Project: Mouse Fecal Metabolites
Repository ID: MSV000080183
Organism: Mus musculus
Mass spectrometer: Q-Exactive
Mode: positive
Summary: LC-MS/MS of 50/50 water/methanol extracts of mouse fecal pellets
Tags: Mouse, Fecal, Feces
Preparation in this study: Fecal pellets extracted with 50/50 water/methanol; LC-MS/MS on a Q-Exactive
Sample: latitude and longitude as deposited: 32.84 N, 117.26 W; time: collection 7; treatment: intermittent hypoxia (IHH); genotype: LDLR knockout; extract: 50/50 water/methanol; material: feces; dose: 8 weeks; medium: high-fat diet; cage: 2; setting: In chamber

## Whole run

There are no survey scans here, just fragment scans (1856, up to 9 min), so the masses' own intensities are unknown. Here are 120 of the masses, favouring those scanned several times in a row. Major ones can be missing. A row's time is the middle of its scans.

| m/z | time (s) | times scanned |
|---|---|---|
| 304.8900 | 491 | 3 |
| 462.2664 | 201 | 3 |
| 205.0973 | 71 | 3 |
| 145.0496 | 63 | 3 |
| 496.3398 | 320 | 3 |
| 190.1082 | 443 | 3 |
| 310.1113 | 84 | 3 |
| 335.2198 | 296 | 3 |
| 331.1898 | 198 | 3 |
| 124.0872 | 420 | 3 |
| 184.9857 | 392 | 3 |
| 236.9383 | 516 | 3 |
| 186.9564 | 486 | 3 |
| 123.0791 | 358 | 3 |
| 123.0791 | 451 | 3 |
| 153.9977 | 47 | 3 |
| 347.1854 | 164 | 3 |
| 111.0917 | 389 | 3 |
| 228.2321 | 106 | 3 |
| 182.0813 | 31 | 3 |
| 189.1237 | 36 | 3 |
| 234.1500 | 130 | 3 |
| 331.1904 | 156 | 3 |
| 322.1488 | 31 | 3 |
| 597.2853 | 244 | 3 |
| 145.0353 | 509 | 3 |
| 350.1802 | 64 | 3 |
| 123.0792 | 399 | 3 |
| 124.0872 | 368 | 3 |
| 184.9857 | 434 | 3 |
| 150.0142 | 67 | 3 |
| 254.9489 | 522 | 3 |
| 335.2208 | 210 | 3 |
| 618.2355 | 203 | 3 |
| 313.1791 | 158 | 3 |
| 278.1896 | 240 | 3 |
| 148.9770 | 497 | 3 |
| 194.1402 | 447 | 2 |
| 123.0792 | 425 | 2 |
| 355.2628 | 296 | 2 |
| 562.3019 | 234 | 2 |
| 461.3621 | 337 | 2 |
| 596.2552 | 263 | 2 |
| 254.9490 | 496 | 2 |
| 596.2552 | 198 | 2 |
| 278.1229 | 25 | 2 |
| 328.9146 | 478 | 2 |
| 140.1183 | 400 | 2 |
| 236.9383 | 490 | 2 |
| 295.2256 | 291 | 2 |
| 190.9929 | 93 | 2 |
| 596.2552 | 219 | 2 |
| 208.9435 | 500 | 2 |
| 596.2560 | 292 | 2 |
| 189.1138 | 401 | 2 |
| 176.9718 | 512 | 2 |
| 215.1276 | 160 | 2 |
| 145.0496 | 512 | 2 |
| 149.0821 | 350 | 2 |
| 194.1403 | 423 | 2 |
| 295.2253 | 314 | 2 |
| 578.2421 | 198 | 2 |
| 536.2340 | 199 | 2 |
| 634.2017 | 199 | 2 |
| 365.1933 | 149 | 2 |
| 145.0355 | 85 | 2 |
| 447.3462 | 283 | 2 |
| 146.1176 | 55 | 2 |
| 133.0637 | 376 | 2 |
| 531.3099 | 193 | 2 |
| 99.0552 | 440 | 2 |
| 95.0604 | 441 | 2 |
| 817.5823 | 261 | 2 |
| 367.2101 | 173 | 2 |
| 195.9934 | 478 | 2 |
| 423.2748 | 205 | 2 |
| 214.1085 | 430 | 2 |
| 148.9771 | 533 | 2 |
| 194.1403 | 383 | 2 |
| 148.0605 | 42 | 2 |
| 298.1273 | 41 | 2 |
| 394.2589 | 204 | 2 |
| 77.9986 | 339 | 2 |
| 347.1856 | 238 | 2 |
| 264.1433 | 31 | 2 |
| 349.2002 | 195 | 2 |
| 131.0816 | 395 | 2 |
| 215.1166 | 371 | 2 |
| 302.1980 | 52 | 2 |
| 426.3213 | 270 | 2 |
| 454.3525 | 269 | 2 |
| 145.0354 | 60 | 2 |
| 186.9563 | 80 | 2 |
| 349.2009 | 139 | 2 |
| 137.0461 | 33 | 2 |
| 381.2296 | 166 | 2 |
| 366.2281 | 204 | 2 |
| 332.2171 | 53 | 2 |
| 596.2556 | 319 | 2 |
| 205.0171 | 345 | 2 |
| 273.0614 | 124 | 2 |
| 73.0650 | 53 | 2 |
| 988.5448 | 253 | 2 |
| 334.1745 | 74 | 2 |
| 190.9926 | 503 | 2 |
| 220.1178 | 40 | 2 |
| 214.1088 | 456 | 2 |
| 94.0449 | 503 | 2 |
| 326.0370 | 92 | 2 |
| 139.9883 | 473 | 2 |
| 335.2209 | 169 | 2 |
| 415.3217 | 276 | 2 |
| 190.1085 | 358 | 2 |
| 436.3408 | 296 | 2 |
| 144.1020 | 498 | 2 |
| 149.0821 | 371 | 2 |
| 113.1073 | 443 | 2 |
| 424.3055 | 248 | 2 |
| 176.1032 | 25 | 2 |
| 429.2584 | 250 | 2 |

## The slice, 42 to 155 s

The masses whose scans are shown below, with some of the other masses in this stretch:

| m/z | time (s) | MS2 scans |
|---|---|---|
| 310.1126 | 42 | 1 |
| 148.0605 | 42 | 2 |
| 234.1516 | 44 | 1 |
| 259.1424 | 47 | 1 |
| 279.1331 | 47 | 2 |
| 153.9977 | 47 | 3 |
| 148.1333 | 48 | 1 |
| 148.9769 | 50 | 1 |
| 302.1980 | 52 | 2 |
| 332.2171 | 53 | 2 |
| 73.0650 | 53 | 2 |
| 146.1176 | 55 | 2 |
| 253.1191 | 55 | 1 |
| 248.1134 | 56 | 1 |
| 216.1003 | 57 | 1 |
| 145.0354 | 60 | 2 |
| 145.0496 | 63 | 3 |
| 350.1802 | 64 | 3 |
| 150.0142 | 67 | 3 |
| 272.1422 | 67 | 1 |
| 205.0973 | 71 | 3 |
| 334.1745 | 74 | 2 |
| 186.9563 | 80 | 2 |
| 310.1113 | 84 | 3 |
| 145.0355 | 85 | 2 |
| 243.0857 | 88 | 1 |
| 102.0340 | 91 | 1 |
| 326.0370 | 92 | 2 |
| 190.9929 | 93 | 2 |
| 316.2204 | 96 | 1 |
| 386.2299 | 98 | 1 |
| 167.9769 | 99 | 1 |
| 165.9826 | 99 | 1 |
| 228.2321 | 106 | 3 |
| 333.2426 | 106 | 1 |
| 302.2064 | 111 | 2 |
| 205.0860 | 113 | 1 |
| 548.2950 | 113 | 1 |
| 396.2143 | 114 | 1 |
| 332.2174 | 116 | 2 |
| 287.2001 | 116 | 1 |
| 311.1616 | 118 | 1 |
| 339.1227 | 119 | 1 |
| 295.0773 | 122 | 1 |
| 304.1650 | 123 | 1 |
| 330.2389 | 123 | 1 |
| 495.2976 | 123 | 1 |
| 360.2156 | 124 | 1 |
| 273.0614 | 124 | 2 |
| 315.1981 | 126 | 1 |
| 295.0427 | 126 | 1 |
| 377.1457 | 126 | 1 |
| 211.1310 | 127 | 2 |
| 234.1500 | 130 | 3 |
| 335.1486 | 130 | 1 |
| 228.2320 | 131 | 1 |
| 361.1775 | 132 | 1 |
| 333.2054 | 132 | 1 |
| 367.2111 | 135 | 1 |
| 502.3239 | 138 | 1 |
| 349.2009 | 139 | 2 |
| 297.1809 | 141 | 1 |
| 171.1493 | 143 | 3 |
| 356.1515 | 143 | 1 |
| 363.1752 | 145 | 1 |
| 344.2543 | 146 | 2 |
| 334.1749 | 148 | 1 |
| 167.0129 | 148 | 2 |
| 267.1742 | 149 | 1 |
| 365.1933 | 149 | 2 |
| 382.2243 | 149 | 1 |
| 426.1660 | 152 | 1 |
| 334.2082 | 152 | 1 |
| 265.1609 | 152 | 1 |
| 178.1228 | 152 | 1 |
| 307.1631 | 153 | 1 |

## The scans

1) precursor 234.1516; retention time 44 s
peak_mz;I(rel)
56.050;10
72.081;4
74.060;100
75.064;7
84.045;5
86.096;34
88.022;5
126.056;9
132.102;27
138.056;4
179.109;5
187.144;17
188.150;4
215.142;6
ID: C10H21N2O4+; most likely C10H20N2O4 as [M+H]+. No structure assigned. (p = 0.87) Likely class: Carboxylic acids and derivatives. The selected precursor is its M+1 isotope peak.

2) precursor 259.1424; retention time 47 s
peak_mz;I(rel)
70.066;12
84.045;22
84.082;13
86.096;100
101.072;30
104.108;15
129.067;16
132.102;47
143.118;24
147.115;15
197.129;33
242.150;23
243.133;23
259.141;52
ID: Fragments with one fitting formula: 86.096 C5H12N+, 84.082 C5H10N+, 84.045 C4H6NO+, 70.066 C4H8N+. Possible markers: 86.096 (leucine or isoleucine immonium), 84.045 (glutamate or glutamine fragment).

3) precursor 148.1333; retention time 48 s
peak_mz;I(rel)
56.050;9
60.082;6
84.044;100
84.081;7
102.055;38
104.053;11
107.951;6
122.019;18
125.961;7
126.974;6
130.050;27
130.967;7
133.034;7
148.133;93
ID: Ion formula probably C7H18NO2+. This spectrum alone may not be enough to confirm it. Some main peaks are unassigned, so the spectrum may be mixed.

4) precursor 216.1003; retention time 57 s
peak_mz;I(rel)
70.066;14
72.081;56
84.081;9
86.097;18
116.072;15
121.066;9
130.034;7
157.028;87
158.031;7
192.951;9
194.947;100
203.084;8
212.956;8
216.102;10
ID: Ion formula C11H15NNaO2+; adduct and structure open. Another ion of the same compound would help confirm this. Some main peaks are unassigned, so the spectrum may be mixed.

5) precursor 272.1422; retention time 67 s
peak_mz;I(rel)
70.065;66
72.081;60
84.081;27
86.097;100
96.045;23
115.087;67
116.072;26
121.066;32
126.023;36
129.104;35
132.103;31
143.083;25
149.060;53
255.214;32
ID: Candidate ion formulas, none certain: C12H22N3O2S+ 0.13. Fragments with one fitting formula: 116.072 C5H10NO2+, 115.087 C5H11N2O+, 86.097 C5H12N+, 84.081 C5H10N+, 72.081 C4H10N+, 70.065 C4H8N+. Possible markers: 86.097 (leucine or isoleucine immonium), 84.081 (lysine or pipecolate immonium), 70.065 (proline immonium).

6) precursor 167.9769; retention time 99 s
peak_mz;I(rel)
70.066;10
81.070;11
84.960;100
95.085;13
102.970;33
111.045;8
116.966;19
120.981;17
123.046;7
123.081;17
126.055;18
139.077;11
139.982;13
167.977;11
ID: Neutral losses: CO to 139.982.

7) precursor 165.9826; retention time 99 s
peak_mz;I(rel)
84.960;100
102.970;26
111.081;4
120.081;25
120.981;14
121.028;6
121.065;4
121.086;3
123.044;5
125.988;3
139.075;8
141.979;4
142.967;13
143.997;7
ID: Reads as inorganic or metal-containing ion. (p = 0.80)

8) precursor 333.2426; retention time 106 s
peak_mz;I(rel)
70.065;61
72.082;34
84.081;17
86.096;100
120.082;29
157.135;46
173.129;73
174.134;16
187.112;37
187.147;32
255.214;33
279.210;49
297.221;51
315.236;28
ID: Neutral losses: 2 H2O to 297.221, 3 H2O to 279.210. Fragments with one fitting formula: 86.096 C5H12N+, 84.081 C5H10N+, 72.082 C4H10N+, 70.065 C4H8N+. Possible markers: 86.096 (leucine or isoleucine immonium), 84.081 (lysine or pipecolate immonium), 70.065 (proline immonium).

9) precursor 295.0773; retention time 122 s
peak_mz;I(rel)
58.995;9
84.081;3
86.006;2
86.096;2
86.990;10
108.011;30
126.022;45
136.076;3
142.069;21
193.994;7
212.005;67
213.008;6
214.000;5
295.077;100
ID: C10H19N2O4S2+; most likely C10H18N2O4S2 as [M+H]+. No structure assigned. (p = 0.81). Likely class: Carboxylic acids and derivatives.
Chance of each structure for C10H18N2O4S2 [M+H]+: CCC(C)C1=NC(C(=O)NCCS(=O)(=O)O)CS1 0.48 | not listed 0.52
Fragment ions: 58.995: C2H3S+ | 84.081: C5H10N+ | 86.990: C3H3OS+ | 108.011: C2H6NO2S+ | 126.022: C2H8NO3S+ | 142.069: C7H12NS+ | 193.994: C5H8NO3S2+ | 212.005: C5H10NO4S2+ | 214.000: C8H8NO2S2+ | 295.077: C10H19N2O4S2+ (precursor)

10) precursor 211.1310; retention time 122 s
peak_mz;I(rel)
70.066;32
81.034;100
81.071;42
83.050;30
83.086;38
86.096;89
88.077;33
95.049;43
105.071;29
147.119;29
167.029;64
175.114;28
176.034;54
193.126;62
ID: Fragments with one fitting formula: 88.077 C4H10NO+, 86.096 C5H12N+, 83.086 C6H11+. Possible markers: 86.096 (leucine or isoleucine immonium).

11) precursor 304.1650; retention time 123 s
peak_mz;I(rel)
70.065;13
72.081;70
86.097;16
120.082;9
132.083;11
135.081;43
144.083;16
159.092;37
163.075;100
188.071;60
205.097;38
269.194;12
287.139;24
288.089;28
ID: [M+H]+ of C16H21N3O3; a weak lead is Val-trp, CC(C)C(N)C(=O)NC(Cc1c[nH]c2ccccc12)C(=O)O or something close to it. (p = 0.58). Likely class: Carboxylic acids and derivatives.
Fragment ions: 70.065: C4H8N+ | 72.081: C4H10N+ | 86.097: C5H12N+ | 135.081: C9H11O+ | 159.092: C10H11N2+ | 163.075: C10H11O2+ | 188.071: C11H10NO2+ | 205.097: C11H13N2O2+ | 287.139: C16H19N2O3+

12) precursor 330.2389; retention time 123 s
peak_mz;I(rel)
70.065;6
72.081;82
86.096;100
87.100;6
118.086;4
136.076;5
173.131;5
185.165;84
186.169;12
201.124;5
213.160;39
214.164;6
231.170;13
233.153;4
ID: C16H32N3O4+; most likely C16H31N3O4 as [M+H]+. No structure assigned. (p = 0.99). Likely class: Polypeptides.
Chance of each structure for C16H31N3O4 [M+H]+: Leu-Val-Val, CC(C)CC(N)C(=O)NC(C(=O)NC(C(=O)O)C(C)C)C(C)C 0.11 | Ile-Val-Val, CCC(C)C(N)C(=O)NC(C(=O)NC(C(=O)O)C(C)C)C(C)C 0.05 | Val-Ile-Val, CCC(C)C(NC(=O)C(N)C(C)C)C(=O)NC(C(=O)O)C(C)C 0.05 | Val-Leu-Val, CC(C)CC(NC(=O)C(N)C(C)C)C(=O)NC(C(=O)O)C(C)C 0.03 | not listed 0.76
Fragment ions: 70.065: C4H8N+ | 72.081: C4H10N+ | 86.096: C5H12N+ | 118.086: C5H12NO2+ | 136.076: C8H10NO+ | 185.165: C10H21N2O+ | 201.124: C9H17N2O3+ | 213.160: C11H21N2O2+ | 231.170: C11H23N2O3+

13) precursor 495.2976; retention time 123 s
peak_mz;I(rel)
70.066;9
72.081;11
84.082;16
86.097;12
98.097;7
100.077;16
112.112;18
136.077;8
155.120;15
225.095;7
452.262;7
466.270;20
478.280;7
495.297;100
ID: C28H39N4O4+; most likely C28H38N4O4 as [M+H]+. No structure assigned. (p = 0.90).
Chance of each structure for C28H38N4O4 [M+H]+: O=C1CC2NCCCNCCCCN(CCCN1)C(=O)CCc1ccc(O)c(c1)Oc1ccc2cc1 (in silico) 0.13 | O=C1CC(c2ccc(O)cc2)NCCCNCCCCN(C(=O)C=Cc2ccc(O)cc2)CCCN1 0.03 | not listed 0.84
Fragment ions: 70.066: C4H8N+ | 72.081: C4H10N+ | 84.082: C5H10N+ | 86.097: C5H12N+ | 98.097: C6H12N+ | 112.112: C7H14N+ | 466.270: C27H36N3O4+ | 495.297: C28H39N4O4+ (precursor)

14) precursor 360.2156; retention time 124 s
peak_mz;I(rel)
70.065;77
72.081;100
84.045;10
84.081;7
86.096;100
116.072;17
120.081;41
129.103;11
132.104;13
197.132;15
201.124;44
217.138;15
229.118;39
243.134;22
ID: Fragments with one fitting formula: 120.081 C8H10N+, 86.096 C5H12N+, 84.081 C5H10N+, 84.045 C4H6NO+, 72.081 C4H10N+, 70.065 C4H8N+. Possible markers: 120.081 (phenylalanine immonium), 86.096 (leucine or isoleucine immonium), 70.065 (proline immonium).

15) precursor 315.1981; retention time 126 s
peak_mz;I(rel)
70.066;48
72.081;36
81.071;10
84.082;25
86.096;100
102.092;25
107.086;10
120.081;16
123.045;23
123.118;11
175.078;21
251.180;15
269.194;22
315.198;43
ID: Neutral losses: CH2O2 to 269.194. Fragments with one fitting formula: 107.086 C8H11+, 86.096 C5H12N+, 84.082 C5H10N+, 81.071 C6H9+, 72.081 C4H10N+, 70.066 C4H8N+. Possible markers: 86.096 (leucine or isoleucine immonium), 84.082 (lysine or pipecolate immonium), 70.066 (proline immonium).

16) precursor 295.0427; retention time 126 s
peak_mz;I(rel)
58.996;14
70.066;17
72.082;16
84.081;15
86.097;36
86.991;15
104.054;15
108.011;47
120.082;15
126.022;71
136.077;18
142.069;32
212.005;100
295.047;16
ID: Ion formula probably C12H8N4NaO4+. Another ion of the same compound would help confirm this.

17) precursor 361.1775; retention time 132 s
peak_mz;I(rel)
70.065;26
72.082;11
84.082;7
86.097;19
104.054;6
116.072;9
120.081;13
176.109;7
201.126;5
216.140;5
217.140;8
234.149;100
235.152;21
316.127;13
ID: Fragments with one fitting formula: 120.081 C8H10N+, 86.097 C5H12N+, 72.082 C4H10N+, 70.065 C4H8N+. Possible markers: 86.097 (leucine or isoleucine immonium), 70.065 (proline immonium).

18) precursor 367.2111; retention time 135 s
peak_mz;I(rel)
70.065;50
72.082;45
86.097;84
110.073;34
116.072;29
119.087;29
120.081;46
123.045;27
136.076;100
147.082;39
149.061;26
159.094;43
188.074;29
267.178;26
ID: Fragments with one fitting formula: 123.045 C7H7O2+, 120.081 C8H10N+, 86.097 C5H12N+, 72.082 C4H10N+, 70.065 C4H8N+. Possible markers: 120.081 (phenylalanine immonium), 86.097 (leucine or isoleucine immonium), 70.065 (proline immonium).

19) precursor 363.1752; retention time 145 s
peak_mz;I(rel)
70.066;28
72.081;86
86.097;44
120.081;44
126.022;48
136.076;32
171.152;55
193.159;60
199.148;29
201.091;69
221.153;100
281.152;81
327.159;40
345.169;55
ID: Fragments with one fitting formula: 136.076 C8H10NO+, 120.081 C8H10N+, 86.097 C5H12N+, 72.081 C4H10N+, 70.066 C4H8N+. Possible markers: 136.076 (tyrosine immonium), 120.081 (phenylalanine immonium), 86.097 (leucine or isoleucine immonium).

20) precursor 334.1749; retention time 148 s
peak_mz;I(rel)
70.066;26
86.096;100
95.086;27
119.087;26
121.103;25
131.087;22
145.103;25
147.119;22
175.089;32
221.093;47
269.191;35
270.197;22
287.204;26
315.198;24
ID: Ion formula C17H24N3O4+; adduct and structure open. A better scan would help confirm this.

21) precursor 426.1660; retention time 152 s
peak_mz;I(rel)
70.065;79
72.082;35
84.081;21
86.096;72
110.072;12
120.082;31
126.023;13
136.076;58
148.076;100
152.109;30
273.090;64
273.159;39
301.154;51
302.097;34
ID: Fragments with one fitting formula: 86.096 C5H12N+, 84.081 C5H10N+, 72.082 C4H10N+, 70.065 C4H8N+. Possible markers: 86.096 (leucine or isoleucine immonium), 84.081 (lysine or pipecolate immonium), 70.065 (proline immonium).

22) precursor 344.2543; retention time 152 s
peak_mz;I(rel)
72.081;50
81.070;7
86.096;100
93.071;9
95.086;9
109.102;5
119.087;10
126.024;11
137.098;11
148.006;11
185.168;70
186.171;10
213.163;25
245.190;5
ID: C17H34N3O4+; most likely C17H33N3O4 as [M+H]+. No structure assigned. (p = 0.94). Likely class: Polypeptides.
Chance of each structure for C17H33N3O4 [M+H]+: Val-Ile-Ile, CCC(C)C(NC(=O)C(NC(=O)C(N)C(C)C)C(C)CC)C(=O)O 0.06 | Val-Ile-Leu, CCC(C)C(NC(=O)C(N)C(C)C)C(=O)NC(CC(C)C)C(=O)O 0.04 | Val-Leu-Ile, CCC(C)C(NC(=O)C(CC(C)C)NC(=O)C(N)C(C)C)C(=O)O 0.03 | not listed 0.87
Fragment ions: 72.081: C4H10N+ | 81.070: C6H9+ | 86.096: C5H12N+ | 93.071: C7H9+ | 95.086: C7H11+ | 213.163: C16H21+

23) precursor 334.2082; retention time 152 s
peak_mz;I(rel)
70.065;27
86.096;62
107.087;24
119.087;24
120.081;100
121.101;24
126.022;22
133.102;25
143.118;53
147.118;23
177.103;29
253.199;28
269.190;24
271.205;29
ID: Fragments with one fitting formula: 133.102 C10H13+, 121.101 C9H13+, 120.081 C8H10N+, 86.096 C5H12N+, 70.065 C4H8N+. Possible markers: 120.081 (phenylalanine immonium), 86.096 (leucine or isoleucine immonium), 70.065 (proline immonium).

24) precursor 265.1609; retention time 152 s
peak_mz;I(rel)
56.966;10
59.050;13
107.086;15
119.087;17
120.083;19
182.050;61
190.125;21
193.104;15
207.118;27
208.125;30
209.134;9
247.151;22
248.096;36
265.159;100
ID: Neutral losses: H2O to 247.151. Fragments with one fitting formula: 107.086 C8H11+, 59.050 C3H7O+.

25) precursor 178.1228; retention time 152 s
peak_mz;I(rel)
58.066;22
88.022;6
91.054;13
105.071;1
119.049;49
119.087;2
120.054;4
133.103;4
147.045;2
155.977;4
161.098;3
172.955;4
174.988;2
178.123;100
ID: C11H16NO+; most likely C11H15NO as [M+H]+. No structure assigned. A better scan would help confirm this. (p = 0.91).
Fragment ions: 58.066: C3H8N+ | 91.054: C7H7+ | 119.049: C8H7O+ | 178.123: C11H16NO+ (precursor)

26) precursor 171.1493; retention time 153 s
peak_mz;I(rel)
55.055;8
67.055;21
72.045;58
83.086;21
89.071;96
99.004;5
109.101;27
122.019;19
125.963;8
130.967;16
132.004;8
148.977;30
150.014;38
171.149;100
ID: [M+H]+ of C9H18N2O; best candidate, uncertain: 3-Cyclohexyl-1,1-dimethylurea, CN(C)C(=O)NC1CCCCC1. (p = 0.61).
Chance of each structure for C9H18N2O [M+H]+: 3-Cyclohexyl-1,1-dimethylurea, CN(C)C(=O)NC1CCCCC1 0.61 | not listed 0.39
Fragment ions: 55.055: C4H7+ | 67.055: C5H7+ | 72.045: C3H6NO+ | 83.086: C6H11+ | 89.071: C3H9N2O+ | 109.101: C8H13+ | 171.149: C9H19N2O+ (precursor)

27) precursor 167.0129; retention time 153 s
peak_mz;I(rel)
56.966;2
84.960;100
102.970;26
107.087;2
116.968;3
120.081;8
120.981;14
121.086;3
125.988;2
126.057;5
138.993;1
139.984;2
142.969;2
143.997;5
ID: Reads as inorganic or metal-containing ion. (p = 0.80)

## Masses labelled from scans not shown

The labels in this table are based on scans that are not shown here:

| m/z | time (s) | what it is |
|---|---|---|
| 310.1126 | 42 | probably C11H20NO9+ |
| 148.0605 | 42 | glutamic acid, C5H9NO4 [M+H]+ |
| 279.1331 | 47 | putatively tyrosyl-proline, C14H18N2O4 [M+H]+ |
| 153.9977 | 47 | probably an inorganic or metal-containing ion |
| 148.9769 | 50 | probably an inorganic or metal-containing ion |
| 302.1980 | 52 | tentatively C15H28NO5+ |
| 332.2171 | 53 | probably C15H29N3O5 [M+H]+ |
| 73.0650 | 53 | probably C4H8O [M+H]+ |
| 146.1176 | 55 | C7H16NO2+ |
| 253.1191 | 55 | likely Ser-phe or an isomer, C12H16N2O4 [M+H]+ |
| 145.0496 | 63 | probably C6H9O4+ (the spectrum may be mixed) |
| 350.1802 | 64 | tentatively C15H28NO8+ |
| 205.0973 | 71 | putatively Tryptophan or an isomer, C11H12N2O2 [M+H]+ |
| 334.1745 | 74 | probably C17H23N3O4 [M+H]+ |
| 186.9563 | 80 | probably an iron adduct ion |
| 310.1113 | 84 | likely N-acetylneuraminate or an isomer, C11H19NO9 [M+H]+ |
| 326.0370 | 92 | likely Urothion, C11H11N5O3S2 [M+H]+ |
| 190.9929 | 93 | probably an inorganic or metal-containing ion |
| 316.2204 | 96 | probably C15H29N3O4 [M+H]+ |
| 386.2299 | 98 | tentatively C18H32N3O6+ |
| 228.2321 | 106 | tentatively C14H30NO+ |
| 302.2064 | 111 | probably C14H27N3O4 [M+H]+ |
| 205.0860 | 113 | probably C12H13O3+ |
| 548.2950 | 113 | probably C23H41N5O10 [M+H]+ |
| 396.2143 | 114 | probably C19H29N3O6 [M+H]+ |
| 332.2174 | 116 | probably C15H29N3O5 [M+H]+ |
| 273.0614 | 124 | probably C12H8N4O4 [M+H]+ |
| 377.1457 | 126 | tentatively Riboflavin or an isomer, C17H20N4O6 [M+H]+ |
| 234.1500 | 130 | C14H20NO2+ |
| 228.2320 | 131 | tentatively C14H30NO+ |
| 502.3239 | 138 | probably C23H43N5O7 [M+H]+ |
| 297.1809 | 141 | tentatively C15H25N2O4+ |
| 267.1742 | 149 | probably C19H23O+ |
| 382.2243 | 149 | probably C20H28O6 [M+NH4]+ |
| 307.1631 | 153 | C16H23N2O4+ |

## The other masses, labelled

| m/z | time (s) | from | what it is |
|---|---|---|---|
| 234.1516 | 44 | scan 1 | perhaps an isotope peak of C10H21N2O4+ |
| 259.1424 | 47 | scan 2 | unlabelled |
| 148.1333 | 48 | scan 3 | tentatively C7H18NO2+ (the spectrum may be mixed) |
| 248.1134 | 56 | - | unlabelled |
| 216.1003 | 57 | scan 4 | probably C11H15NNaO2+ (the spectrum may be mixed) |
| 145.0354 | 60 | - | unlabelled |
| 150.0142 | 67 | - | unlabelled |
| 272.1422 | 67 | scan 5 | unlabelled |
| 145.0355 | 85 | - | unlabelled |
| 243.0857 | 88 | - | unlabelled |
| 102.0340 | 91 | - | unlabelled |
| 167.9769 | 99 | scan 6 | unlabelled |
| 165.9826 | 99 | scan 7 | probably an inorganic or metal-containing ion |
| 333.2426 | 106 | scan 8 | unlabelled |
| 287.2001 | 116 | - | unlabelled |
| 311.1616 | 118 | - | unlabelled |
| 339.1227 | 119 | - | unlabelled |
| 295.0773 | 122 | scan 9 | probably C10H18N2O4S2 [M+H]+ |
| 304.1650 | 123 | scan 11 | tentatively Val-trp or an isomer, C16H21N3O3 [M+H]+ |
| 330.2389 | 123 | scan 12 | probably C16H31N3O4 [M+H]+ |
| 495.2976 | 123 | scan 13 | probably C28H38N4O4 [M+H]+ |
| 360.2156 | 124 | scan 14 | unlabelled |
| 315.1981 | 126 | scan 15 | unlabelled |
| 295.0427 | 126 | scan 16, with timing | probably [M+Na]+ of the molecule that gives 273.0614 (C12H8N4O4) |
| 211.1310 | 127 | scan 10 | unlabelled |
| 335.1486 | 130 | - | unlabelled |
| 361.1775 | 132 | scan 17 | unlabelled |
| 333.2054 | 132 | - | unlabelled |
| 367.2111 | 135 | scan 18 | unlabelled |
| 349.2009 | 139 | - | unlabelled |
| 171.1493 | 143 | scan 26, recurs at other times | tentatively 3-Cyclohexyl-1,1-dimethylurea, C9H18N2O [M+H]+ (perhaps background, or a peak's tail) |
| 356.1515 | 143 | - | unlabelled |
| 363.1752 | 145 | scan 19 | unlabelled |
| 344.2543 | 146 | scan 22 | probably C17H33N3O4 [M+H]+ |
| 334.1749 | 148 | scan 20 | probably C17H24N3O4+ |
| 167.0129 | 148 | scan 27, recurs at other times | probably an inorganic or metal-containing ion (perhaps background, or a peak's tail) |
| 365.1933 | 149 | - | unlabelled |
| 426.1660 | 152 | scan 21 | unlabelled |
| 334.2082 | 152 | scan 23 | unlabelled |
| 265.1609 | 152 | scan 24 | unlabelled |
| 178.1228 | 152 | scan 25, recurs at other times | probably C11H15NO [M+H]+ (perhaps background, or a peak's tail) |

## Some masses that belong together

- At 124 s, 2 masses probably come from one molecule, C12H8N4O4: 273.0614 [M+H]+ and 295.0427 [M+Na]+.